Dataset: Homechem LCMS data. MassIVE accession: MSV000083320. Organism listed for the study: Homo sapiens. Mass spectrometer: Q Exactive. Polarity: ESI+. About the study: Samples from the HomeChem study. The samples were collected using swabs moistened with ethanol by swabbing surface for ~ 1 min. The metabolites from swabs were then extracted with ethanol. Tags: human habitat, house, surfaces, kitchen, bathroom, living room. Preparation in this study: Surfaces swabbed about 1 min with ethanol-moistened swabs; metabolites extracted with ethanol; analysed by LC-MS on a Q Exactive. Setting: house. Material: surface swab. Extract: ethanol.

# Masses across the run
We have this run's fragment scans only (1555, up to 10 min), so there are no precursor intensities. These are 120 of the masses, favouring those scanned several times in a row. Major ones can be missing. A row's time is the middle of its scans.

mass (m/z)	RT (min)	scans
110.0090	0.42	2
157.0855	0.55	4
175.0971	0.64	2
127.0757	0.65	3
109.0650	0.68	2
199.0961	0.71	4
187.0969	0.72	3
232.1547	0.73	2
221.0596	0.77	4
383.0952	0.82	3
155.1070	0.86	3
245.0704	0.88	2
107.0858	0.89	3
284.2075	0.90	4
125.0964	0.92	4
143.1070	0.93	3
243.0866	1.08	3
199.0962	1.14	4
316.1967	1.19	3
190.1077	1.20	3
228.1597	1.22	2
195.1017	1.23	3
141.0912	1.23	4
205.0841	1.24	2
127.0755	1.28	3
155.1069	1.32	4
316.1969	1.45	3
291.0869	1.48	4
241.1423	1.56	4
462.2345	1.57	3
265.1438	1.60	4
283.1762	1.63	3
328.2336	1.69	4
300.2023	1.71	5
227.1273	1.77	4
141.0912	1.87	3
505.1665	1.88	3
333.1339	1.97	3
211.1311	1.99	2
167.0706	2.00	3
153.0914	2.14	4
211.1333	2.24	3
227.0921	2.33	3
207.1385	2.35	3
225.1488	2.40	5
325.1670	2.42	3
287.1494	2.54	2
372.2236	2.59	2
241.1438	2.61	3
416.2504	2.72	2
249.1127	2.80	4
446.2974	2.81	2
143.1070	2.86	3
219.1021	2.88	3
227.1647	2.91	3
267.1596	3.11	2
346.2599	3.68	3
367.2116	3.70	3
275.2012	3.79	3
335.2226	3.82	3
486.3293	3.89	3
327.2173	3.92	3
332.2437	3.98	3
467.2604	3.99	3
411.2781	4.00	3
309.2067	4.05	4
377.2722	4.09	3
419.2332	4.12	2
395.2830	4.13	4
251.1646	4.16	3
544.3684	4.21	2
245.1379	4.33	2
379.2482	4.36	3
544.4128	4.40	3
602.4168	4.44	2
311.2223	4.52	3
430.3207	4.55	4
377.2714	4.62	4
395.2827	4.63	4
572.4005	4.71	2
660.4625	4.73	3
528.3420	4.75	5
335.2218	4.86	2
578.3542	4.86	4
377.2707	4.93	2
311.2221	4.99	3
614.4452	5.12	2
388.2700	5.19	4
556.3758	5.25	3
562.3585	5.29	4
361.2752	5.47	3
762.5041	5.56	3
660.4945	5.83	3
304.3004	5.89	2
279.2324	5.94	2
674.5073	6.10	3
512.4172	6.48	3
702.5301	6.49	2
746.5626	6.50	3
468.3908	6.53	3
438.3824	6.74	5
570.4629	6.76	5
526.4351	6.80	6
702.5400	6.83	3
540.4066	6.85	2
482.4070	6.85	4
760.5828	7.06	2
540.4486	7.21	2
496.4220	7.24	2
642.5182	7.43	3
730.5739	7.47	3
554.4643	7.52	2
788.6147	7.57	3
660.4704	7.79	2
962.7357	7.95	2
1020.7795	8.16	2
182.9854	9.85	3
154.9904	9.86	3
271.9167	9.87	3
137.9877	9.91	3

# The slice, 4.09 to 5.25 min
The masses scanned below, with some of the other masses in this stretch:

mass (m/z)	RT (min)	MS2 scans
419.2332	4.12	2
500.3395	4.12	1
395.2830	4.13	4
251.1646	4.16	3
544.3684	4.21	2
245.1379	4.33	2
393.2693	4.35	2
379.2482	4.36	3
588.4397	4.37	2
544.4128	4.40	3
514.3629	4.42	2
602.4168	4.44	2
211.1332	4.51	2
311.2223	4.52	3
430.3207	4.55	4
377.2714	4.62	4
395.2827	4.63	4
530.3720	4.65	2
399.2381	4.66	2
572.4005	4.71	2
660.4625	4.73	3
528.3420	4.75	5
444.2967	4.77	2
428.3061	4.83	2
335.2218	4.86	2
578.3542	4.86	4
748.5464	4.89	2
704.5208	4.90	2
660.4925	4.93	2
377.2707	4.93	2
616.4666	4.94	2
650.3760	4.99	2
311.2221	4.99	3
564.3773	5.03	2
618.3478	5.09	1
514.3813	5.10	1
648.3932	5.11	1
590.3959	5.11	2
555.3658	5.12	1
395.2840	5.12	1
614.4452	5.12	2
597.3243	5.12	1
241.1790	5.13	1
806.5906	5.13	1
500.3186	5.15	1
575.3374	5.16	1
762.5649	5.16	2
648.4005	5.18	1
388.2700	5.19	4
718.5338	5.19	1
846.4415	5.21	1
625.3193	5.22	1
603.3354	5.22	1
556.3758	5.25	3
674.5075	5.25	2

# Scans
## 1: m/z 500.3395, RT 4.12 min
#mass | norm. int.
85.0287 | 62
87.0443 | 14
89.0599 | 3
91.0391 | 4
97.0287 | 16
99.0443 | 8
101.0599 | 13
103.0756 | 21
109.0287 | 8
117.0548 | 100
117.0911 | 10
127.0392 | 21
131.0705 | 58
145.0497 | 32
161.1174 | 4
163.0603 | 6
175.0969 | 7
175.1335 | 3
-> Low-mass fragments fit 163.0603 C6H11O5+, 145.0497 C6H9O4+, 131.0705 C6H11O3+, 127.0392 C6H7O3+, 117.0911 C6H13O2+, 117.0548 C5H9O3+, 109.0287 C6H5O2+, 103.0756 C5H11O2+, 101.0599 C5H9O2+, 99.0443 C5H7O2+, 97.0287 C5H5O2+, 87.0443 C4H7O2+, 85.0287 C4H5O2+. Formula candidates: C30H46NO5+, score 0.32.

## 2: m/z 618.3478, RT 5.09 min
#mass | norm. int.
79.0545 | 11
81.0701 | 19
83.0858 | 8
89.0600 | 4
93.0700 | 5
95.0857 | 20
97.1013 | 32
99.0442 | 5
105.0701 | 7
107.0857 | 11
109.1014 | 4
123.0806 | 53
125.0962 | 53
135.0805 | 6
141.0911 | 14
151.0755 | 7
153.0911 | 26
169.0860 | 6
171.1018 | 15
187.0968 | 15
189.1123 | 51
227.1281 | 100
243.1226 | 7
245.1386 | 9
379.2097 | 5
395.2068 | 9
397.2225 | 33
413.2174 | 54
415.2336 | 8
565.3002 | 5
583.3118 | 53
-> Neutral losses: H2O + NH3 to 583.3118. Low-mass fragments fit 171.1018 C9H15O3+, 141.0911 C8H13O2+, 135.0805 C9H11O+, 125.0962 C8H13O+, 123.0806 C8H11O+, 107.0857 C8H11+, 105.0701 C8H9+, 99.0442 C5H7O2+, 97.1013 C7H13+, 95.0857 C7H11+, 93.0700 C7H9+, 83.0858 C6H11+, 81.0701 C6H9+, 79.0545 C6H7+. Formula candidates: C30H52NO12+, score 0.19.

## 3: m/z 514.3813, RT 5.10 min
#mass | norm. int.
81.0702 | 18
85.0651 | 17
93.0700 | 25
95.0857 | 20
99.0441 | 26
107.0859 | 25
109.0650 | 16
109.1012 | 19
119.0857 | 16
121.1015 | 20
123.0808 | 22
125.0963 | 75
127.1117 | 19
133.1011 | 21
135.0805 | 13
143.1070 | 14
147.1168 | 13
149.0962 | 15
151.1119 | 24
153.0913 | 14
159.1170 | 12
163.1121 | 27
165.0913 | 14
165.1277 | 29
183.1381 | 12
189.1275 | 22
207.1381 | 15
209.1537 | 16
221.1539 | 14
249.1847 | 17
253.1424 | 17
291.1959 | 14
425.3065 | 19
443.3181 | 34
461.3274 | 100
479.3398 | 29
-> Low-mass fragments fit 165.1277 C11H17O+, 163.1121 C11H15O+, 159.1170 C12H15+, 153.0913 C9H13O2+, 151.1119 C10H15O+, 149.0962 C10H13O+, 147.1168 C11H15+, 143.1070 C8H15O2+, 135.0805 C9H11O+, 133.1011 C10H13+, 127.1117 C8H15O+, 125.0963 C8H13O+, 123.0808 C8H11O+, 121.1015 C9H13+, 119.0857 C9H11+, 109.1012 C8H13+, 109.0650 C7H9O+, 107.0859 C8H11+, 99.0441 C5H7O2+, 95.0857 C7H11+, 93.0700 C7H9+, 85.0651 C5H9O+, 81.0702 C6H9+.

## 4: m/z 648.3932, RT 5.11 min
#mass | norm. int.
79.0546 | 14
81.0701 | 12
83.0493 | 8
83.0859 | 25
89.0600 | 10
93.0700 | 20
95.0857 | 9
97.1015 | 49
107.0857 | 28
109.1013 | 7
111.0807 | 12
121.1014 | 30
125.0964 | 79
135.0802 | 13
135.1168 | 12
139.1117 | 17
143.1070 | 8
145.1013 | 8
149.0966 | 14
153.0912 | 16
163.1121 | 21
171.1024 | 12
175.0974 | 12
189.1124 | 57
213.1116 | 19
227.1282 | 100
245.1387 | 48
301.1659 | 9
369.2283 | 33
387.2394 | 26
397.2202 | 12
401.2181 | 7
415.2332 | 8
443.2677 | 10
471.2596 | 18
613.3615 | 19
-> Low-mass fragments fit 171.1024 C9H15O3+, 163.1121 C11H15O+, 149.0966 C10H13O+, 145.1013 C11H13+, 143.1070 C8H15O2+, 139.1117 C9H15O+, 135.1168 C10H15+, 135.0802 C9H11O+, 125.0964 C8H13O+, 121.1014 C9H13+, 111.0807 C7H11O+, 109.1013 C8H13+, 107.0857 C8H11+, 97.1015 C7H13+, 95.0857 C7H11+, 93.0700 C7H9+, 89.0600 C4H9O2+, 83.0859 C6H11+, 83.0493 C5H7O+, 81.0701 C6H9+, 79.0546 C6H7+.

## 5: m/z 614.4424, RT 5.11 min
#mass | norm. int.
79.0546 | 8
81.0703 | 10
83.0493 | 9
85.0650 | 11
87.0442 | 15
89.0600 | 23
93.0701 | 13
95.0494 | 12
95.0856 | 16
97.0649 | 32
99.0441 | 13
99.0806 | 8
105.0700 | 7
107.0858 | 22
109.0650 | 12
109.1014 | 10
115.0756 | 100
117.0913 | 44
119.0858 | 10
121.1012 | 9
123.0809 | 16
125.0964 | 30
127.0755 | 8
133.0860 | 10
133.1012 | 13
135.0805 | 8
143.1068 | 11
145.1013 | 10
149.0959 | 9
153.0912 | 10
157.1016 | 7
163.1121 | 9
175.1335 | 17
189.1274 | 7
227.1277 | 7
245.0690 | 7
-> Formula candidates: C37H60NO6+, score 0.85. If C37H60NO6+: fragments: 227.1277 C12H19O4+, 189.1274 C13H17O+, 175.1335 C9H19O3+, 163.1121 C11H15O+, 157.1016 C12H13+, 153.0912 C9H13O2+, 149.0959 C10H13O+, 145.1013 C11H13+, 143.1068 C8H15O2+, 135.0805 C9H11O+, 133.1012 C10H13+, 127.0755 C7H11O2+, 125.0964 C8H13O+, 123.0809 C8H11O+, 121.1012 C9H13+, 119.0858 C9H11+, 117.0913 C6H13O2+, 115.0756 C6H11O2+, 109.1014 C8H13+, 109.0650 C7H9O+, 107.0858 C8H11+, 105.0700 C8H9+, 99.0806 C6H11O+, 99.0441 C5H7O2+, 97.0649 C6H9O+, 95.0856 C7H11+, 95.0494 C6H7O+, 93.0701 C7H9+, 87.0442 C4H7O2+, 85.0650 C5H9O+, 83.0493 C5H7O+, 81.0703 C6H9+, 79.0546 C6H7+.

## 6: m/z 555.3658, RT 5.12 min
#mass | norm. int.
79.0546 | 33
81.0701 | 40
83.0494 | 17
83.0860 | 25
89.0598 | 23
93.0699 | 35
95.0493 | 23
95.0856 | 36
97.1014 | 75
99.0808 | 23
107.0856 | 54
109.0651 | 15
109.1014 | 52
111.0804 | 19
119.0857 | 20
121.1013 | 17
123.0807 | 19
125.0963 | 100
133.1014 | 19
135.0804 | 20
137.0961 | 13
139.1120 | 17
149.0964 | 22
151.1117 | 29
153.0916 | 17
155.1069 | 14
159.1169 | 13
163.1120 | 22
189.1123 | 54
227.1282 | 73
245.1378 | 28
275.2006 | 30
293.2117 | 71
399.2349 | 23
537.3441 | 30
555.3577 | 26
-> Ion formula probably C32H52NaO6+. This ion alone may not settle the call. (p = 0.59).
Fragment ions: 293.2117 C18H29O3+; 275.2006 C18H27O2+; 227.1282 C12H19O4+; 189.1123 C9H17O4+; 163.1120 C11H15O+; 159.1169 C12H15+; 155.1069 C9H15O2+; 153.0916 C9H13O2+; 151.1117 C10H15O+; 149.0964 C10H13O+; 139.1120 C9H15O+; 137.0961 C9H13O+; 135.0804 C9H11O+; 133.1014 C10H13+; 125.0963 C8H13O+; 123.0807 C8H11O+; 121.1013 C9H13+; 119.0857 C9H11+; 111.0804 C7H11O+; 109.1014 C8H13+; 109.0651 C7H9O+; 107.0856 C8H11+; 99.0808 C6H11O+; 97.1014 C7H13+; 95.0856 C7H11+; 95.0493 C6H7O+; 93.0699 C7H9+; 83.0860 C6H11+; 83.0494 C5H7O+; 81.0701 C6H9+; 79.0546 C6H7+

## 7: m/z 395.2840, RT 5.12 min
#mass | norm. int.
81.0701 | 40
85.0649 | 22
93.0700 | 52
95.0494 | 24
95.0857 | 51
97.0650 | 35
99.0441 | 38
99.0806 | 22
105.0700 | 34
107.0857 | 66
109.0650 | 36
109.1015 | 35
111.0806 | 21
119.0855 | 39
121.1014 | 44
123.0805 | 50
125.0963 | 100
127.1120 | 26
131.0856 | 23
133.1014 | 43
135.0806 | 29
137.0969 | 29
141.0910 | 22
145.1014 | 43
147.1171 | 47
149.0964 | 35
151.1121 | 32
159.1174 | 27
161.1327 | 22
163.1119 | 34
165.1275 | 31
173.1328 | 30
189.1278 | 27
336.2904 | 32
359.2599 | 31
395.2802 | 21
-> Low-mass fragments fit 173.1328 C13H17+, 165.1275 C11H17O+, 163.1119 C11H15O+, 161.1327 C12H17+, 159.1174 C12H15+, 151.1121 C10H15O+, 149.0964 C10H13O+, 147.1171 C11H15+, 145.1014 C11H13+, 141.0910 C8H13O2+, 137.0969 C9H13O+, 135.0806 C9H11O+, 133.1014 C10H13+, 131.0856 C10H11+, 127.1120 C8H15O+, 125.0963 C8H13O+, 123.0805 C8H11O+, 121.1014 C9H13+, 119.0855 C9H11+, 111.0806 C7H11O+, 109.1015 C8H13+, 109.0650 C7H9O+, 107.0857 C8H11+, 105.0700 C8H9+, 99.0806 C6H11O+, 99.0441 C5H7O2+, 97.0650 C6H9O+, 95.0857 C7H11+, 95.0494 C6H7O+, 93.0700 C7H9+, 85.0649 C5H9O+, 81.0701 C6H9+.

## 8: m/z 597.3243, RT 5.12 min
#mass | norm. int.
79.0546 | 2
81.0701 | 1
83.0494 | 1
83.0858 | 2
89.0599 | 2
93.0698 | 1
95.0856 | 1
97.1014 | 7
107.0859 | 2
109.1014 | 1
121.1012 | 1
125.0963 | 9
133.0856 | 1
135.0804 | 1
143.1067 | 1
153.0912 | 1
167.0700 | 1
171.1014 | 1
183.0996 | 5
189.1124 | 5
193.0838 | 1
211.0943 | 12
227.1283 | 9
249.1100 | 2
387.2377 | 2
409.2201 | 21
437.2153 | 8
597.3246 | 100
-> Ion formula probably C29H50NaO11+.
Fragment ions: 597.3246 precursor; 437.2153 C21H34NaO8+ (C8H16O3 lost); 409.2201 C20H34NaO7+ (C9H16O4 lost); 387.2377 C20H35O7+; 249.1100 C12H18NaO4+; 227.1283 C12H19O4+; 211.0943 C9H16NaO4+; 189.1124 C9H17O4+; 183.0996 C8H16NaO3+; 171.1014 C9H15O3+; 167.0700 C9H11O3+; 153.0912 C9H13O2+; 143.1067 C8H15O2+; 135.0804 C9H11O+; 133.0856 C6H13O3+; 125.0963 C8H13O+; 107.0859 C8H11+; 97.1014 C7H13+; 95.0856 C7H11+; 93.0698 C7H9+; 89.0599 C4H9O2+; 83.0858 C6H11+; 81.0701 C6H9+; 79.0546 C6H7+

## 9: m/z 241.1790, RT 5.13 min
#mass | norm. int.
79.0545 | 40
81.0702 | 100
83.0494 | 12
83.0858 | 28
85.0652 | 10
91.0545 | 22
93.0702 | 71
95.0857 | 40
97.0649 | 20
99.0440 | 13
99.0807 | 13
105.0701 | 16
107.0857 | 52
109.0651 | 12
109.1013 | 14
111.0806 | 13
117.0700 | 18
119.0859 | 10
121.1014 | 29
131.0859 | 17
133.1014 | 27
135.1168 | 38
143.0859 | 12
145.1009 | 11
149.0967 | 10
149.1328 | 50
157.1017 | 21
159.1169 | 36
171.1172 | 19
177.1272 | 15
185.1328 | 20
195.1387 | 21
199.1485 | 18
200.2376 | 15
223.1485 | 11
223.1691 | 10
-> Tentatively the lipid FA 12:2;O ethyl ester (C14H24O3, [M+H]+). (p = 0.58).
Fragment ions: 223.1691 C14H23O2+ (H2O lost); 195.1387 C12H19O2+ (C2H6O lost); 177.1272 C12H17O+; 171.1172 C13H15+; 159.1169 C12H15+; 157.1017 C12H13+; 149.1328 C11H17+ (C3H8O3 lost); 145.1009 C11H13+; 143.0859 C11H11+; 135.1168 C10H15+ (C4H10O3 lost); 131.0859 C10H11+; 121.1014 C9H13+ (C5H12O3 lost); 119.0859 C9H11+; 117.0700 C9H9+; 111.0806 C7H11O+ (C7H14O2 lost); 109.1013 C8H13+ (C6H12O3 lost); 109.0651 C7H9O+ (C7H16O2 lost); 107.0857 C8H11+ (C6H14O3 lost); 105.0701 C8H9+; 99.0807 C6H11O+ (C8H14O2 lost); 99.0440 C5H7O2+ (C9H18O lost); 97.0649 C6H9O+ (C8H16O2 lost); 95.0857 C7H11+ (C7H14O3 lost); 93.0702 C7H9+ (C7H16O3 lost); 91.0545 C7H7+; 85.0652 C5H9O+ (C9H16O2 lost); 83.0858 C6H11+ (C8H14O3 lost); 83.0494 C5H7O+ (C9H18O2 lost); 81.0702 C6H9+ (C8H16O3 lost); 79.0545 C6H7+ (C8H18O3 lost)

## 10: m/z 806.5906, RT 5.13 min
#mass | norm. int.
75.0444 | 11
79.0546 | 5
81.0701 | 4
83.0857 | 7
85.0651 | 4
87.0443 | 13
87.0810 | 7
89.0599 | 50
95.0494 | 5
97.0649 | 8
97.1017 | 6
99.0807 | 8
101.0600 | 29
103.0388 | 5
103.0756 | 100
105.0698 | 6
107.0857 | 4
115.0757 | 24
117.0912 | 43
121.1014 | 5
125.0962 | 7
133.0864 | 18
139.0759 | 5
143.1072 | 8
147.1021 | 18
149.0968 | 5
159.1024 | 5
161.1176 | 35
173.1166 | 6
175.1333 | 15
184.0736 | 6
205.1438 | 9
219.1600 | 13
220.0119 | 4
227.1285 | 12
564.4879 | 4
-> Low-mass fragments fit 161.1176 C8H17O3+, 147.1021 C7H15O3+, 143.1072 C8H15O2+, 139.0759 C8H11O2+, 133.0864 C6H13O3+, 125.0962 C8H13O+, 121.1014 C9H13+, 117.0912 C6H13O2+, 115.0757 C6H11O2+, 105.0698 C8H9+, 103.0756 C5H11O2+, 103.0388 C4H7O3+, 101.0600 C5H9O2+, 99.0807 C6H11O+, 97.1017 C7H13+, 97.0649 C6H9O+, 95.0494 C6H7O+, 89.0599 C4H9O2+, 87.0810 C5H11O+, 87.0443 C4H7O2+, 83.0857 C6H11+, 75.0444 C3H7O2+.

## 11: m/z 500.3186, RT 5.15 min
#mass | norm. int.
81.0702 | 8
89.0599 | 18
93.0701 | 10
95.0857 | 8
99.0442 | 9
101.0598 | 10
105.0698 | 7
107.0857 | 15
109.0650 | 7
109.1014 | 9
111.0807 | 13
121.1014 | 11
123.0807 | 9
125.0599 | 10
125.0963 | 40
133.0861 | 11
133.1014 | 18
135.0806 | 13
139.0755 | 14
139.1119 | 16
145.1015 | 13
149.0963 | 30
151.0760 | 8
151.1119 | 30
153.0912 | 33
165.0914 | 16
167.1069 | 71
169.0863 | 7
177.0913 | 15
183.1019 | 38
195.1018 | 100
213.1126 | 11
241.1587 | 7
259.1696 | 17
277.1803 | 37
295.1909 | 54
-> Low-mass fragments fit 169.0863 C9H13O3+, 165.0914 C10H13O2+, 151.1119 C10H15O+, 151.0760 C9H11O2+, 149.0963 C10H13O+, 145.1015 C11H13+, 139.1119 C9H15O+, 135.0806 C9H11O+, 133.1014 C10H13+, 133.0861 C6H13O3+, 125.0963 C8H13O+, 125.0599 C7H9O2+, 123.0807 C8H11O+, 121.1014 C9H13+, 111.0807 C7H11O+, 109.1014 C8H13+, 109.0650 C7H9O+, 107.0857 C8H11+, 105.0698 C8H9+, 101.0598 C5H9O2+, 99.0442 C5H7O2+, 95.0857 C7H11+, 93.0701 C7H9+, 89.0599 C4H9O2+, 81.0702 C6H9+.

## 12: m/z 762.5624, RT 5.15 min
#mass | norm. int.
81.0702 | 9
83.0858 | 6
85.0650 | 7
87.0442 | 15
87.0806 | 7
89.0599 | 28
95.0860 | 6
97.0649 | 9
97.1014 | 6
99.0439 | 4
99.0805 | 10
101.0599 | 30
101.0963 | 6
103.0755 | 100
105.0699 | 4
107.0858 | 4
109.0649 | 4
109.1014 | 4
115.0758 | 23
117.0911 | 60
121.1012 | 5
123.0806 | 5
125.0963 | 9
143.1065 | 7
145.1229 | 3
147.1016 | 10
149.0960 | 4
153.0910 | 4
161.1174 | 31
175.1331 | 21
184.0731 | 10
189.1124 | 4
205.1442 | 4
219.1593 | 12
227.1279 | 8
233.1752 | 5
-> Low-mass fragments fit 161.1174 C8H17O3+, 147.1016 C7H15O3+, 143.1065 C8H15O2+, 125.0963 C8H13O+, 117.0911 C6H13O2+, 115.0758 C6H11O2+, 103.0755 C5H11O2+, 101.0963 C6H13O+, 101.0599 C5H9O2+, 99.0805 C6H11O+, 97.1014 C7H13+, 97.0649 C6H9O+, 95.0860 C7H11+, 89.0599 C4H9O2+, 87.0806 C5H11O+, 87.0442 C4H7O2+, 85.0650 C5H9O+, 83.0858 C6H11+, 81.0702 C6H9+.

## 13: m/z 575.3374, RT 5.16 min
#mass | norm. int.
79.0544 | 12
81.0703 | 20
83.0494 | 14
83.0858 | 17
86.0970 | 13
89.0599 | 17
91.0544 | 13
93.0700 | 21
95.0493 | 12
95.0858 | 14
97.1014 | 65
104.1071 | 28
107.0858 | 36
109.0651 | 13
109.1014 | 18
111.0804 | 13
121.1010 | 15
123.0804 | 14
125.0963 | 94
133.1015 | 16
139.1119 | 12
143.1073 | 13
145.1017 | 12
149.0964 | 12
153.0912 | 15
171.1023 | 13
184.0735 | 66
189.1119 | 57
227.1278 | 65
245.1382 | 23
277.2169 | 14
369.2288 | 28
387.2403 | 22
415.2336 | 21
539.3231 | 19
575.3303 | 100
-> Low-mass fragments fit 171.1023 C9H15O3+, 149.0964 C10H13O+, 145.1017 C11H13+, 143.1073 C8H15O2+, 139.1119 C9H15O+, 133.1015 C10H13+, 125.0963 C8H13O+, 123.0804 C8H11O+, 121.1010 C9H13+, 111.0804 C7H11O+, 109.1014 C8H13+, 109.0651 C7H9O+, 107.0858 C8H11+, 104.1071 C5H14NO+, 97.1014 C7H13+, 95.0858 C7H11+, 95.0493 C6H7O+, 93.0700 C7H9+, 91.0544 C7H7+, 89.0599 C4H9O2+, 86.0970 C5H12N+, 83.0858 C6H11+, 83.0494 C5H7O+, 81.0703 C6H9+, 79.0544 C6H7+.

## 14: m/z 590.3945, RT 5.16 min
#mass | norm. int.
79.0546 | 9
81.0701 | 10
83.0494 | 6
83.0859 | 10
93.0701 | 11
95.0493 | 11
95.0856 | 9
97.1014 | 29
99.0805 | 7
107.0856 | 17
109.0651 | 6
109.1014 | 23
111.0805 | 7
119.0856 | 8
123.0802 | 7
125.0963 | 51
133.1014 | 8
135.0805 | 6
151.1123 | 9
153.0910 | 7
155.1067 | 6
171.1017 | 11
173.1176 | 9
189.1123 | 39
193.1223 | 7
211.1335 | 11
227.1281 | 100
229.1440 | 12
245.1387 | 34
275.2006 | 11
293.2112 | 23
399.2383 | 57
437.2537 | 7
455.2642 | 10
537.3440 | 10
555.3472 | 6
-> Low-mass fragments fit 173.1176 C9H17O3+, 171.1017 C9H15O3+, 155.1067 C9H15O2+, 151.1123 C10H15O+, 135.0805 C9H11O+, 133.1014 C10H13+, 125.0963 C8H13O+, 123.0802 C8H11O+, 119.0856 C9H11+, 111.0805 C7H11O+, 109.1014 C8H13+, 109.0651 C7H9O+, 107.0856 C8H11+, 99.0805 C6H11O+, 97.1014 C7H13+, 95.0856 C7H11+, 95.0493 C6H7O+, 93.0701 C7H9+, 83.0859 C6H11+, 83.0494 C5H7O+, 81.0701 C6H9+, 79.0546 C6H7+.

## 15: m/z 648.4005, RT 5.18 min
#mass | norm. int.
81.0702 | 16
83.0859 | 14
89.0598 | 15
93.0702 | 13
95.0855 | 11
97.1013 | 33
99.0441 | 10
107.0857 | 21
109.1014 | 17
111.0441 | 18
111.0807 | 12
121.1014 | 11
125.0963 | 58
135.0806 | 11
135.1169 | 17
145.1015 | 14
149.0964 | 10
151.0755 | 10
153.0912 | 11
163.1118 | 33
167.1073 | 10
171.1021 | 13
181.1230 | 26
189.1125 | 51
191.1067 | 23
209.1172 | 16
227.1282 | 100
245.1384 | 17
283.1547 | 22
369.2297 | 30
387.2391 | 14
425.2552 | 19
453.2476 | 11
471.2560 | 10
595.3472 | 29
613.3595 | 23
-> Low-mass fragments fit 171.1021 C9H15O3+, 167.1073 C10H15O2+, 163.1118 C11H15O+, 149.0964 C10H13O+, 145.1015 C11H13+, 135.1169 C10H15+, 135.0806 C9H11O+, 125.0963 C8H13O+, 121.1014 C9H13+, 111.0807 C7H11O+, 111.0441 C6H7O2+, 109.1014 C8H13+, 107.0857 C8H11+, 99.0441 C5H7O2+, 97.1013 C7H13+, 95.0855 C7H11+, 93.0702 C7H9+, 89.0598 C4H9O2+, 83.0859 C6H11+, 81.0702 C6H9+.

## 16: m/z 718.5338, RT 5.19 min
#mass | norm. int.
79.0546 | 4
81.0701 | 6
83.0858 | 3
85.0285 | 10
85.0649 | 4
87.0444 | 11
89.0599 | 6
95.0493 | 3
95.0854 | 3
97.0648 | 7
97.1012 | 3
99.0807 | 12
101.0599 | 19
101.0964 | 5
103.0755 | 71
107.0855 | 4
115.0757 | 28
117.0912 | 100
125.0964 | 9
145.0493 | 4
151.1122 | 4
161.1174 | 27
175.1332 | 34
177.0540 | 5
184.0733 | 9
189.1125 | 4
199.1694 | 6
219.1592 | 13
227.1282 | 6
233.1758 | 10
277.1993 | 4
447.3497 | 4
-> C35H76NO13+; most likely C35H72O13 as [M+NH4]+. No structure assigned. (p = 0.88).
Fragment ions: 233.1758 C12H25O4+; 227.1282 C12H19O4+; 219.1592 C11H23O4+; 199.1694 C12H23O2+; 189.1125 C9H17O4+; 177.0540 C10H9O3+; 175.1332 C9H19O3+; 161.1174 C8H17O3+; 125.0964 C8H13O+; 117.0912 C6H13O2+; 115.0757 C6H11O2+; 107.0855 C8H11+; 103.0755 C5H11O2+; 101.0964 C6H13O+; 101.0599 C5H9O2+; 99.0807 C6H11O+; 97.0648 C6H9O+; 89.0599 C4H9O2+; 87.0444 C4H7O2+; 85.0649 C5H9O+; 85.0285 C4H5O2+; 81.0701 C6H9+
Ranked candidates for C35H72O13 [M+NH4]+: CC(O)COC(C)COC(C)COC(C)COC(C)COC(C)COC(C)COC(C)COC(C)COC(C)COC(C)COCCO (in silico): 13%; CC(CO)OCC(C)OCC(C)OCC(C)OCC(C)OCC(C)OCC(C)OCC(C)OCC(C)OCC(C)OCC(C)OCCO (in silico): 5%; none of these: 82%

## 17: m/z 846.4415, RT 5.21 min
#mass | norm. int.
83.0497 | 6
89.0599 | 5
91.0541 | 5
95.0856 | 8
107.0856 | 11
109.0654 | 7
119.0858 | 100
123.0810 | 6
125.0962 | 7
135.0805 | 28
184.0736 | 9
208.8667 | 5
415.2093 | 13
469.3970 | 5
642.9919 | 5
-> Low-mass fragments fit 135.0805 C9H11O+, 125.0962 C8H13O+, 123.0810 C8H11O+, 119.0858 C9H11+, 109.0654 C7H9O+, 107.0856 C8H11+, 95.0856 C7H11+, 91.0541 C7H7+, 89.0599 C4H9O2+, 83.0497 C5H7O+.

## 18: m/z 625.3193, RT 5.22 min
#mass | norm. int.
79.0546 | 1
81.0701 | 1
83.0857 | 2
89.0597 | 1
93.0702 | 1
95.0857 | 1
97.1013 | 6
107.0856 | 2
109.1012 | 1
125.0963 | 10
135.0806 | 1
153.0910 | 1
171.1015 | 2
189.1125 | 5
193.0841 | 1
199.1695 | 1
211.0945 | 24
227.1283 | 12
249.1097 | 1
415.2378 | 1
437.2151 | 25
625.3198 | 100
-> Ion formula probably C30H50NaO12+.
Fragment ions: 625.3198 precursor; 437.2151 C21H34NaO8+ (C9H16O4 lost); 227.1283 C12H19O4+; 211.0945 C9H16NaO4+; 199.1695 C12H23O2+; 189.1125 C9H17O4+; 171.1015 C9H15O3+; 153.0910 C9H13O2+; 135.0806 C9H11O+; 125.0963 C8H13O+; 107.0856 C8H11+; 97.1013 C7H13+; 89.0597 C4H9O2+; 83.0857 C6H11+

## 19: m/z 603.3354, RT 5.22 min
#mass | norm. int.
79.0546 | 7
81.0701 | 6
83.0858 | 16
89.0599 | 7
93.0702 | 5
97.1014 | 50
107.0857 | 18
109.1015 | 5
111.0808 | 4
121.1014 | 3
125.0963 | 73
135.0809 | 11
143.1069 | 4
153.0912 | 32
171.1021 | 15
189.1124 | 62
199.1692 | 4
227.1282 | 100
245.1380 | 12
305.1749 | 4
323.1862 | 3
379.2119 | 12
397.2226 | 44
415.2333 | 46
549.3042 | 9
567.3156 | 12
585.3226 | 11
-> Neutral losses: 2 H2O to 567.3156. Low-mass fragments fit 171.1021 C9H15O3+, 135.0809 C9H11O+, 125.0963 C8H13O+, 109.1015 C8H13+, 107.0857 C8H11+, 97.1014 C7H13+, 93.0702 C7H9+, 89.0599 C4H9O2+, 83.0858 C6H11+, 81.0701 C6H9+, 79.0546 C6H7+.

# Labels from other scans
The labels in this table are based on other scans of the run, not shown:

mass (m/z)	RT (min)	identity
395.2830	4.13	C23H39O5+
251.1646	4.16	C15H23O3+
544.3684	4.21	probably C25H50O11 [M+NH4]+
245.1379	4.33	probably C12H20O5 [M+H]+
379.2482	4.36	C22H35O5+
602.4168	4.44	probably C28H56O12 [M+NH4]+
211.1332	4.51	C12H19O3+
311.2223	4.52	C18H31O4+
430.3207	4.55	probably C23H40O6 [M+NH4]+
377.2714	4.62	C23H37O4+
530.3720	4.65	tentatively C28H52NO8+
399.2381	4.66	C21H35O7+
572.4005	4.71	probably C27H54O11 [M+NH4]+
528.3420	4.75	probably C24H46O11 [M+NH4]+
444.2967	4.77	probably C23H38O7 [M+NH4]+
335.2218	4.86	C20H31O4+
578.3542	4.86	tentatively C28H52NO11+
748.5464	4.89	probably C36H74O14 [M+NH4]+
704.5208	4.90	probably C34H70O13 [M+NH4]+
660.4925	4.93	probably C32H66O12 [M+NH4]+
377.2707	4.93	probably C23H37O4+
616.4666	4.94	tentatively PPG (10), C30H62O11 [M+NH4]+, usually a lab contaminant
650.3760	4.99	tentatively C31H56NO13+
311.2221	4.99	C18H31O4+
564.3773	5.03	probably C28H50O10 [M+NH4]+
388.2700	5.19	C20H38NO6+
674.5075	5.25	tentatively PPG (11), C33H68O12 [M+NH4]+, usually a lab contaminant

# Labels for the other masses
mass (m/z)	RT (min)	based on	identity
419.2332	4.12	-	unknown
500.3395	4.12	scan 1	unknown
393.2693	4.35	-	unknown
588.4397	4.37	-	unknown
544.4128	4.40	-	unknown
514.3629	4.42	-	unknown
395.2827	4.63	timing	probably [M+H-H2O]+ of the molecule that gives 430.3207 (C23H40O6)
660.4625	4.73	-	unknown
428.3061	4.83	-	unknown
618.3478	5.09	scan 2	unknown
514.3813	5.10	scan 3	unknown
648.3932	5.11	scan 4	unknown
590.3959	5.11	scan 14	unknown
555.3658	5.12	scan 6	tentatively C32H52NaO6+
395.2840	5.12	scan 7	unknown
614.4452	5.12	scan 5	unknown
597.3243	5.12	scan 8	tentatively C29H50NaO11+
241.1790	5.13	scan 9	tentatively FA 12:2;O ethyl ester, C14H24O3 [M+H]+
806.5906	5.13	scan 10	unknown
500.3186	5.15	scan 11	unknown
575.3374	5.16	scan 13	unknown
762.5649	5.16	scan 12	unknown
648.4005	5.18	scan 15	unknown
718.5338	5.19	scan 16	probably C35H72O13 [M+NH4]+
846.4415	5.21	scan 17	unknown
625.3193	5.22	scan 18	tentatively C30H50NaO12+
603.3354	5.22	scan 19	unknown
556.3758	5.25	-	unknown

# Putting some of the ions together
- At 4.55 min, 2 masses probably come from one molecule, C23H40O6: 430.3207 [M+NH4]+ and 395.2827 [M+H-H2O]+.